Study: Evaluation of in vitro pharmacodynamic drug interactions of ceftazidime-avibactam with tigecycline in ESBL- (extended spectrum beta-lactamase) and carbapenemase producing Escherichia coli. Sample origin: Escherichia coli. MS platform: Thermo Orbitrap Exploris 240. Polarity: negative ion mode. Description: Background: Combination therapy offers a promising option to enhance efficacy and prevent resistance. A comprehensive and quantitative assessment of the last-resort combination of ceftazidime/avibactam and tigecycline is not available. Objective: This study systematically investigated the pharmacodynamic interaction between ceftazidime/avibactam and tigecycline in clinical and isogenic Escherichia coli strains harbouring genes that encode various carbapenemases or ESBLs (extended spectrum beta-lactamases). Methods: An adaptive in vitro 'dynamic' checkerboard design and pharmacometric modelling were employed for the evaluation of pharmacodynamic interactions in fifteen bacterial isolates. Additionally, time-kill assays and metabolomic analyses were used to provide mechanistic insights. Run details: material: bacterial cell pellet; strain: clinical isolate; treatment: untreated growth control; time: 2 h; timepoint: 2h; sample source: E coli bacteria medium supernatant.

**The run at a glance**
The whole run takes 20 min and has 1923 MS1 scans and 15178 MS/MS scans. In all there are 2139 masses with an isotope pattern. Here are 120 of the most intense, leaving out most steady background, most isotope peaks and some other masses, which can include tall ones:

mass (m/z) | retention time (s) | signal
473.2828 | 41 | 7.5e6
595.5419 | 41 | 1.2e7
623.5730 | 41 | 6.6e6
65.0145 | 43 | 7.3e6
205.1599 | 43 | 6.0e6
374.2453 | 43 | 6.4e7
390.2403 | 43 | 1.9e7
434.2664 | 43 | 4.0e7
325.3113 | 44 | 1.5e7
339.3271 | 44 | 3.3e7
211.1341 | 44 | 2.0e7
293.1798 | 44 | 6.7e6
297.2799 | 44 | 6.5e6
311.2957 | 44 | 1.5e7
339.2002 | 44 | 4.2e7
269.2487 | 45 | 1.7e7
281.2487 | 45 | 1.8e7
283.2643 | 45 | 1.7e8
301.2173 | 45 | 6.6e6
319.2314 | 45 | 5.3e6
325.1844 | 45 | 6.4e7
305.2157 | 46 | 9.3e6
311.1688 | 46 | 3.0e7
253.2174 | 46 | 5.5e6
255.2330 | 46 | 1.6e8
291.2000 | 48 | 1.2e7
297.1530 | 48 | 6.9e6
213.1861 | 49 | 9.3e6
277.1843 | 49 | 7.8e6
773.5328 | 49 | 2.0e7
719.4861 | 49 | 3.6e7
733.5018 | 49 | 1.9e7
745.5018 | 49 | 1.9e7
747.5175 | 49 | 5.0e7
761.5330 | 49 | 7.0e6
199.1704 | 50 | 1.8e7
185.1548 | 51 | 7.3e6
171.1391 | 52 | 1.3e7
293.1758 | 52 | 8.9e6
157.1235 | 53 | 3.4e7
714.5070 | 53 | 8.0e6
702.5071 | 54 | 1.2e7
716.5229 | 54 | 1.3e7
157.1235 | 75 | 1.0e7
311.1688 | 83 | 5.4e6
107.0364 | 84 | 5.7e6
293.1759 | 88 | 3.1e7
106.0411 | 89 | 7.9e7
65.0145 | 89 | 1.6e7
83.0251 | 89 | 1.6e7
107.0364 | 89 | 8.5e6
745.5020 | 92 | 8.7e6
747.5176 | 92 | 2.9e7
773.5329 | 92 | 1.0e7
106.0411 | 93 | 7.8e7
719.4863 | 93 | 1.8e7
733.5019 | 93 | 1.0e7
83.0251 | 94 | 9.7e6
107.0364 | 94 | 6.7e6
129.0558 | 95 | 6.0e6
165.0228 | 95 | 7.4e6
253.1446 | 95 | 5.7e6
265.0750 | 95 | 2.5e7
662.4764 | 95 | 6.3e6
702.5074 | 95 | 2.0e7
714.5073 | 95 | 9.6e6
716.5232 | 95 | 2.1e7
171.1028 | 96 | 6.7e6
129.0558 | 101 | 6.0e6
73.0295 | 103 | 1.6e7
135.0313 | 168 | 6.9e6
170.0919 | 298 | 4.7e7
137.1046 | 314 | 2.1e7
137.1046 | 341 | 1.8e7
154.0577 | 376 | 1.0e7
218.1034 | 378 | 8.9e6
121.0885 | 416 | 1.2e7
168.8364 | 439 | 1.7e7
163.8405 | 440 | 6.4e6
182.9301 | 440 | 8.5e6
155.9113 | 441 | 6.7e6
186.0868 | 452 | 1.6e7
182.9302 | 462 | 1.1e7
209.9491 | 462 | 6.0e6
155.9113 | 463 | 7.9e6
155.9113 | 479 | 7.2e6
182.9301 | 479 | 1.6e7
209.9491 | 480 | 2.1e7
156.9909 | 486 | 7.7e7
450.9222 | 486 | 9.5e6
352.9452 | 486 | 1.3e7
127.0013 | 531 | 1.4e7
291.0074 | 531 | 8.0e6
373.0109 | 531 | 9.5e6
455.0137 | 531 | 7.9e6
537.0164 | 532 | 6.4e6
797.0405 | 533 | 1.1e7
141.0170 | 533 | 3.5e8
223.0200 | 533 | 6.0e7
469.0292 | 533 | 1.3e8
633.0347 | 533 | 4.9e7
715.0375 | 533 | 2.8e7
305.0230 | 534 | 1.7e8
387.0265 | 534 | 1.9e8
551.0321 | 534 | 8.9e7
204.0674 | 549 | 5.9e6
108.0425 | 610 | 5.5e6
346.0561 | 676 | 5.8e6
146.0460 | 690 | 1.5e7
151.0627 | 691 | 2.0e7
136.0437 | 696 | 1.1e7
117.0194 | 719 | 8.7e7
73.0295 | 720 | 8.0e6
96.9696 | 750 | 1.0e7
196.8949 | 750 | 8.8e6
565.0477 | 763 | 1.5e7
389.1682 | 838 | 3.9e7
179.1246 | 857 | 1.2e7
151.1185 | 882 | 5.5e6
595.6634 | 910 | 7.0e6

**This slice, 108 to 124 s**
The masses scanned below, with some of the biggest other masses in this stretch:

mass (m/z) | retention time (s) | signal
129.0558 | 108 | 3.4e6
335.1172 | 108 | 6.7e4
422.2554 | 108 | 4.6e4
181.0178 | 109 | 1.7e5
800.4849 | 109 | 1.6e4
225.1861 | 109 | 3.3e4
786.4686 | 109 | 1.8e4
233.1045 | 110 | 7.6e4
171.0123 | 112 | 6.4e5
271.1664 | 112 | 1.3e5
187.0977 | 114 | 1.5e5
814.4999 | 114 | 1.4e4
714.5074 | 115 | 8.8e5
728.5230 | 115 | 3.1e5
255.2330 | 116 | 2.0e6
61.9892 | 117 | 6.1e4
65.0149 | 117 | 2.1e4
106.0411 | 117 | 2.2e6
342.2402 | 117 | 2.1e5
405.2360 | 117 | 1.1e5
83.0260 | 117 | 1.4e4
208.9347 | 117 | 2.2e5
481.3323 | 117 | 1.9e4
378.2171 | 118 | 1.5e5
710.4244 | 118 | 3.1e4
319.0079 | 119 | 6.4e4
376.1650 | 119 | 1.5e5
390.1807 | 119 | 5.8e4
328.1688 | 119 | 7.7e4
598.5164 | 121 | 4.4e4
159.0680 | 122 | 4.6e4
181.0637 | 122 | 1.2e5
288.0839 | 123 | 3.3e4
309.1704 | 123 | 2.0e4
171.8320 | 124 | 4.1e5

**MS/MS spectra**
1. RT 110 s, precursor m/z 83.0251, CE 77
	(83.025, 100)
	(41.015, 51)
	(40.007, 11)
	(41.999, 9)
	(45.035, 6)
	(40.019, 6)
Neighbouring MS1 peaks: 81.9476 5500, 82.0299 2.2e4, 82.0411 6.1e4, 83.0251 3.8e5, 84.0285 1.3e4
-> Likely formula C3H4N2O ([M-H]-, ion C3H3N2O-).
Possible structures for C3H4N2O [M-H]- (probability):
N-cyanoacetamide, CC(=O)NC#N, p=25%
not listed, p=75%
Assigned peaks:
83.025 precursor
41.999 CNO- (C2H3N lost)
40.019 C2H2N- (HNCO lost)

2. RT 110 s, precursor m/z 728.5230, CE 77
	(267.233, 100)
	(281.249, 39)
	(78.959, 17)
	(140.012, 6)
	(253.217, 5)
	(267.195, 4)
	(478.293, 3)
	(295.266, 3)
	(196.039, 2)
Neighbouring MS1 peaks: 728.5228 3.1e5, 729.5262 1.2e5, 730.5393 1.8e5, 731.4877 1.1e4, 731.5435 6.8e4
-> Fragments are those of a phosphatidylethanolamine. Mass fits PE 17:1_18:1, C40H76NO8P, as [M-H]-.
Assigned peaks:
281.249 C18H33O2-
267.233 C17H31O2-
253.217 C16H29O2-
140.012 C2H7NO4P-
78.959 O3P-

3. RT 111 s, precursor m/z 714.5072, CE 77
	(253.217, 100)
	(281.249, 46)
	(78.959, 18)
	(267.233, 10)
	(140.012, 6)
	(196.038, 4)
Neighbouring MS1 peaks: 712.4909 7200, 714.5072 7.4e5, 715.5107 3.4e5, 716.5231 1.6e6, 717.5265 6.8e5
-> The fragments point to phosphatidylethanolamine: PE 16:1_18:1, C39H74NO8P, [M-H]-.
Assigned peaks:
281.249 C18H33O2-
267.233 C17H31O2-
253.217 C16H29O2-
140.012 C2H7NO4P-
78.959 O3P-

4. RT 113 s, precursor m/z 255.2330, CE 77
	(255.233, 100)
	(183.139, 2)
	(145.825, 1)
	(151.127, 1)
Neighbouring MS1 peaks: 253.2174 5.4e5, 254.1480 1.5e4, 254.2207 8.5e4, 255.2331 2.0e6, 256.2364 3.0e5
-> The ion is C16H31O2-. May be an in-source fragment.

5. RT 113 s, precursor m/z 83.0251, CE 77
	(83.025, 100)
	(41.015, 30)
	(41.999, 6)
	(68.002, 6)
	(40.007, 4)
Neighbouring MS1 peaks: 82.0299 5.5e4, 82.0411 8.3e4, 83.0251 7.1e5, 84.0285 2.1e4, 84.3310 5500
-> Likely formula C3H4N2O ([M-H]-, ion C3H3N2O-).
Possible structures for C3H4N2O [M-H]- (probability):
N-cyanoacetamide, CC(=O)NC#N, p=43%
not listed, p=57%
Assigned peaks:
83.025 precursor
68.002 C2N2O-•
41.999 CNO- (C2H3N lost)

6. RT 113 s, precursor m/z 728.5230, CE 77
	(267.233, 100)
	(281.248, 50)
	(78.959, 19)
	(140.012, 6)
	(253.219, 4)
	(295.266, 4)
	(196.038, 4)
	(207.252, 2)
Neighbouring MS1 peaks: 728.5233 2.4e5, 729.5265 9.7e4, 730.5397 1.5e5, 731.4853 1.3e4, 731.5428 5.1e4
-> phosphatidylethanolamine; PE 17:1_18:1; C40H76NO8P; [M-H]-.
Assigned peaks:
281.248 C18H33O2-
267.233 C17H31O2-
196.038 C5H11NO5P-
140.012 C2H7NO4P-
78.959 O3P-

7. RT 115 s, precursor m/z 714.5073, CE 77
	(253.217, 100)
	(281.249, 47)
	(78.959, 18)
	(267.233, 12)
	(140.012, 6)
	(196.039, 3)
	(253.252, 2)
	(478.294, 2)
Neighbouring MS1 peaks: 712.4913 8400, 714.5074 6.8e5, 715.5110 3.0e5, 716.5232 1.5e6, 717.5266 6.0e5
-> phosphatidylethanolamine; PE 16:1_18:1; C39H74NO8P; [M-H]-.
Assigned peaks:
281.249 C18H33O2-
267.233 C17H31O2-
253.217 C16H29O2-
140.012 C2H7NO4P-
78.959 O3P-

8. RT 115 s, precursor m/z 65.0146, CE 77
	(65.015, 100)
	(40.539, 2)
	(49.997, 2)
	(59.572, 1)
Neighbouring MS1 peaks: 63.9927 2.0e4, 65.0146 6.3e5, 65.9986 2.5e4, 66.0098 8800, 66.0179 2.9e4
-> The ion is C3HN2-. A better scan would help confirm this.

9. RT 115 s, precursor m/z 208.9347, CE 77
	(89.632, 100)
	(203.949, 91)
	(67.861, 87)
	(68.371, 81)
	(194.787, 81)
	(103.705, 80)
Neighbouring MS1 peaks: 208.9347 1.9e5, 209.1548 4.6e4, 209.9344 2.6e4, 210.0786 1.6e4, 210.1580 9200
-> Tentative composition C2H6ClO5S2-. This ion alone may not settle the call. Much of the strong signal is not assigned to this ion.

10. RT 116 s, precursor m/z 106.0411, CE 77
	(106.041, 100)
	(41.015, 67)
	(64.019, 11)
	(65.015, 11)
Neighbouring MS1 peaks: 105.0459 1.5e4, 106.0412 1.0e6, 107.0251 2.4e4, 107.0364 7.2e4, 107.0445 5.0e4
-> Likely formula C5H5N3 ([M-H]-, ion C5H4N3-).
Possible structures for C5H5N3 [M-H]- (probability):
5-ethynyl-1H-imidazol-2-amine, C#Cc1cnc(N)[nH]1, p=11%
CC(CC#N)=NC#N (in silico), p=4%
not listed, p=85%
Assigned peaks:
106.041 precursor
65.015 C3HN2- (C2H3N lost)
64.019 C4H2N- (CH2N2 lost)

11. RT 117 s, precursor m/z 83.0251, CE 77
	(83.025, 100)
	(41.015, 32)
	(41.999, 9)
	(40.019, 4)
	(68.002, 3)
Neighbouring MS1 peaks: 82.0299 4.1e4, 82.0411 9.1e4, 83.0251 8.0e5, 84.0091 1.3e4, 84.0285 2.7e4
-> Likely formula C3H4N2O ([M-H]-, ion C3H3N2O-).
Possible structures for C3H4N2O [M-H]- (probability):
N-cyanoacetamide, CC(=O)NC#N, p=25%
not listed, p=75%
Assigned peaks:
83.025 precursor
41.999 CNO- (C2H3N lost)
40.019 C2H2N- (HNCO lost)

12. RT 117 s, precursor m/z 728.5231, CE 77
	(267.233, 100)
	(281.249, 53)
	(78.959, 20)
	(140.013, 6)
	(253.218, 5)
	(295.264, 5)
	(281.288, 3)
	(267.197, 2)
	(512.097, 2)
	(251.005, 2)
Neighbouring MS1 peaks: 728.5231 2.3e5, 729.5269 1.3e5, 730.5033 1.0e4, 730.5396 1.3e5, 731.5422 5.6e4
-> [M-H]- of PE 17:1_18:1, C40H76NO8P (rule-based lipid annotation).
Assigned peaks:
295.264 C19H35O2-
281.249 C18H33O2-
267.233 C17H31O2-
253.218 C16H29O2-
140.013 C2H7NO4P-
78.959 O3P-

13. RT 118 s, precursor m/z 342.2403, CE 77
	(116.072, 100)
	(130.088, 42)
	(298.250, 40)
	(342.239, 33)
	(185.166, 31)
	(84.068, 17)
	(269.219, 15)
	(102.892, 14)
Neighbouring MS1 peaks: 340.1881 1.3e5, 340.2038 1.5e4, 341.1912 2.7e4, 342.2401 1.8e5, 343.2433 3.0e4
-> Likely formula C17H33N3O4 ([M-H]-, ion C17H32N3O4-).
Assigned peaks:
342.239 precursor
298.250 C16H32N3O2- (CO2 lost)
185.166 C10H21N2O-
130.088 C6H12NO2-
116.072 C5H10NO2-

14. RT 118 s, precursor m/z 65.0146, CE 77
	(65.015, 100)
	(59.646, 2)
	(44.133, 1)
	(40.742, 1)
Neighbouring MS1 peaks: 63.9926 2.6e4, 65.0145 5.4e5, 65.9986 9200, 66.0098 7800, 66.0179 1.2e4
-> The ion is C3HN2-. A better scan would help confirm this.

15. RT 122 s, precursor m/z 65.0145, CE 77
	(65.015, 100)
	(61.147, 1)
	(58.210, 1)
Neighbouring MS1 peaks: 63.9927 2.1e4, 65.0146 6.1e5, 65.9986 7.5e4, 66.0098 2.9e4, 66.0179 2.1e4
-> The ion is C3HN2-. A better scan would help confirm this.

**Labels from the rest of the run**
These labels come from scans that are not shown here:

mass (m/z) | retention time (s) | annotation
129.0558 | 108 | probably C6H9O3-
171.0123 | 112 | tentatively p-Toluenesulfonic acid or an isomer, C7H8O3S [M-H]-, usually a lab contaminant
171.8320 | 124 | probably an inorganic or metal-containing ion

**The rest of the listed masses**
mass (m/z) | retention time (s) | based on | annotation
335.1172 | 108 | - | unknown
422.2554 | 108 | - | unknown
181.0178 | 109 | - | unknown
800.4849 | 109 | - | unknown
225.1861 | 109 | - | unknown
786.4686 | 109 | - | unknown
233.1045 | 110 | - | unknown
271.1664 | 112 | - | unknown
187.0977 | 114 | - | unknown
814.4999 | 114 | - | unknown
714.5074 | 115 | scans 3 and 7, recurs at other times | PE 16:1_18:1, C39H74NO8P [M-H]- (perhaps background, or a peak's tail)
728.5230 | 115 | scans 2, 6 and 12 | PE 17:1_18:1, C40H76NO8P [M-H]-
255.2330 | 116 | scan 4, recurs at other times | probably C16H31O2- (perhaps background, or a peak's tail)
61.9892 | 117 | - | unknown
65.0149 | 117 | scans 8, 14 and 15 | probably C3HN2-
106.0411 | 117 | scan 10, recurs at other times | probably C5H5N3 [M-H]- (perhaps background, or a peak's tail)
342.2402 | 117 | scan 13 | probably C17H33N3O4 [M-H]-
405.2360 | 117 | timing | probably [M+NO3]- of the molecule that gives 342.2402 (C17H33N3O4)
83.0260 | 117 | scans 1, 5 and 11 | probably C3H4N2O [M-H]-
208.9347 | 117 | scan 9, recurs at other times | tentatively C2H6ClO5S2- (the spectrum may be mixed) (perhaps background, or a peak's tail)
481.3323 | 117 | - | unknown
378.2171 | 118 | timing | probably [M+Cl]- of the molecule that gives 342.2402 (C17H33N3O4)
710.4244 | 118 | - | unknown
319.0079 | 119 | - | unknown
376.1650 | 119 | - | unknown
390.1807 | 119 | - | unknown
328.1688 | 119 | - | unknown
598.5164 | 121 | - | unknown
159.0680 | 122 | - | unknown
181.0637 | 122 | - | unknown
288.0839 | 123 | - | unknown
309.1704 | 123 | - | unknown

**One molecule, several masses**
- At 117 s, 3 masses probably come from one molecule, C17H33N3O4: 342.2402 [M-H]-, 378.2171 [M+Cl]- and 405.2360 [M+NO3]-.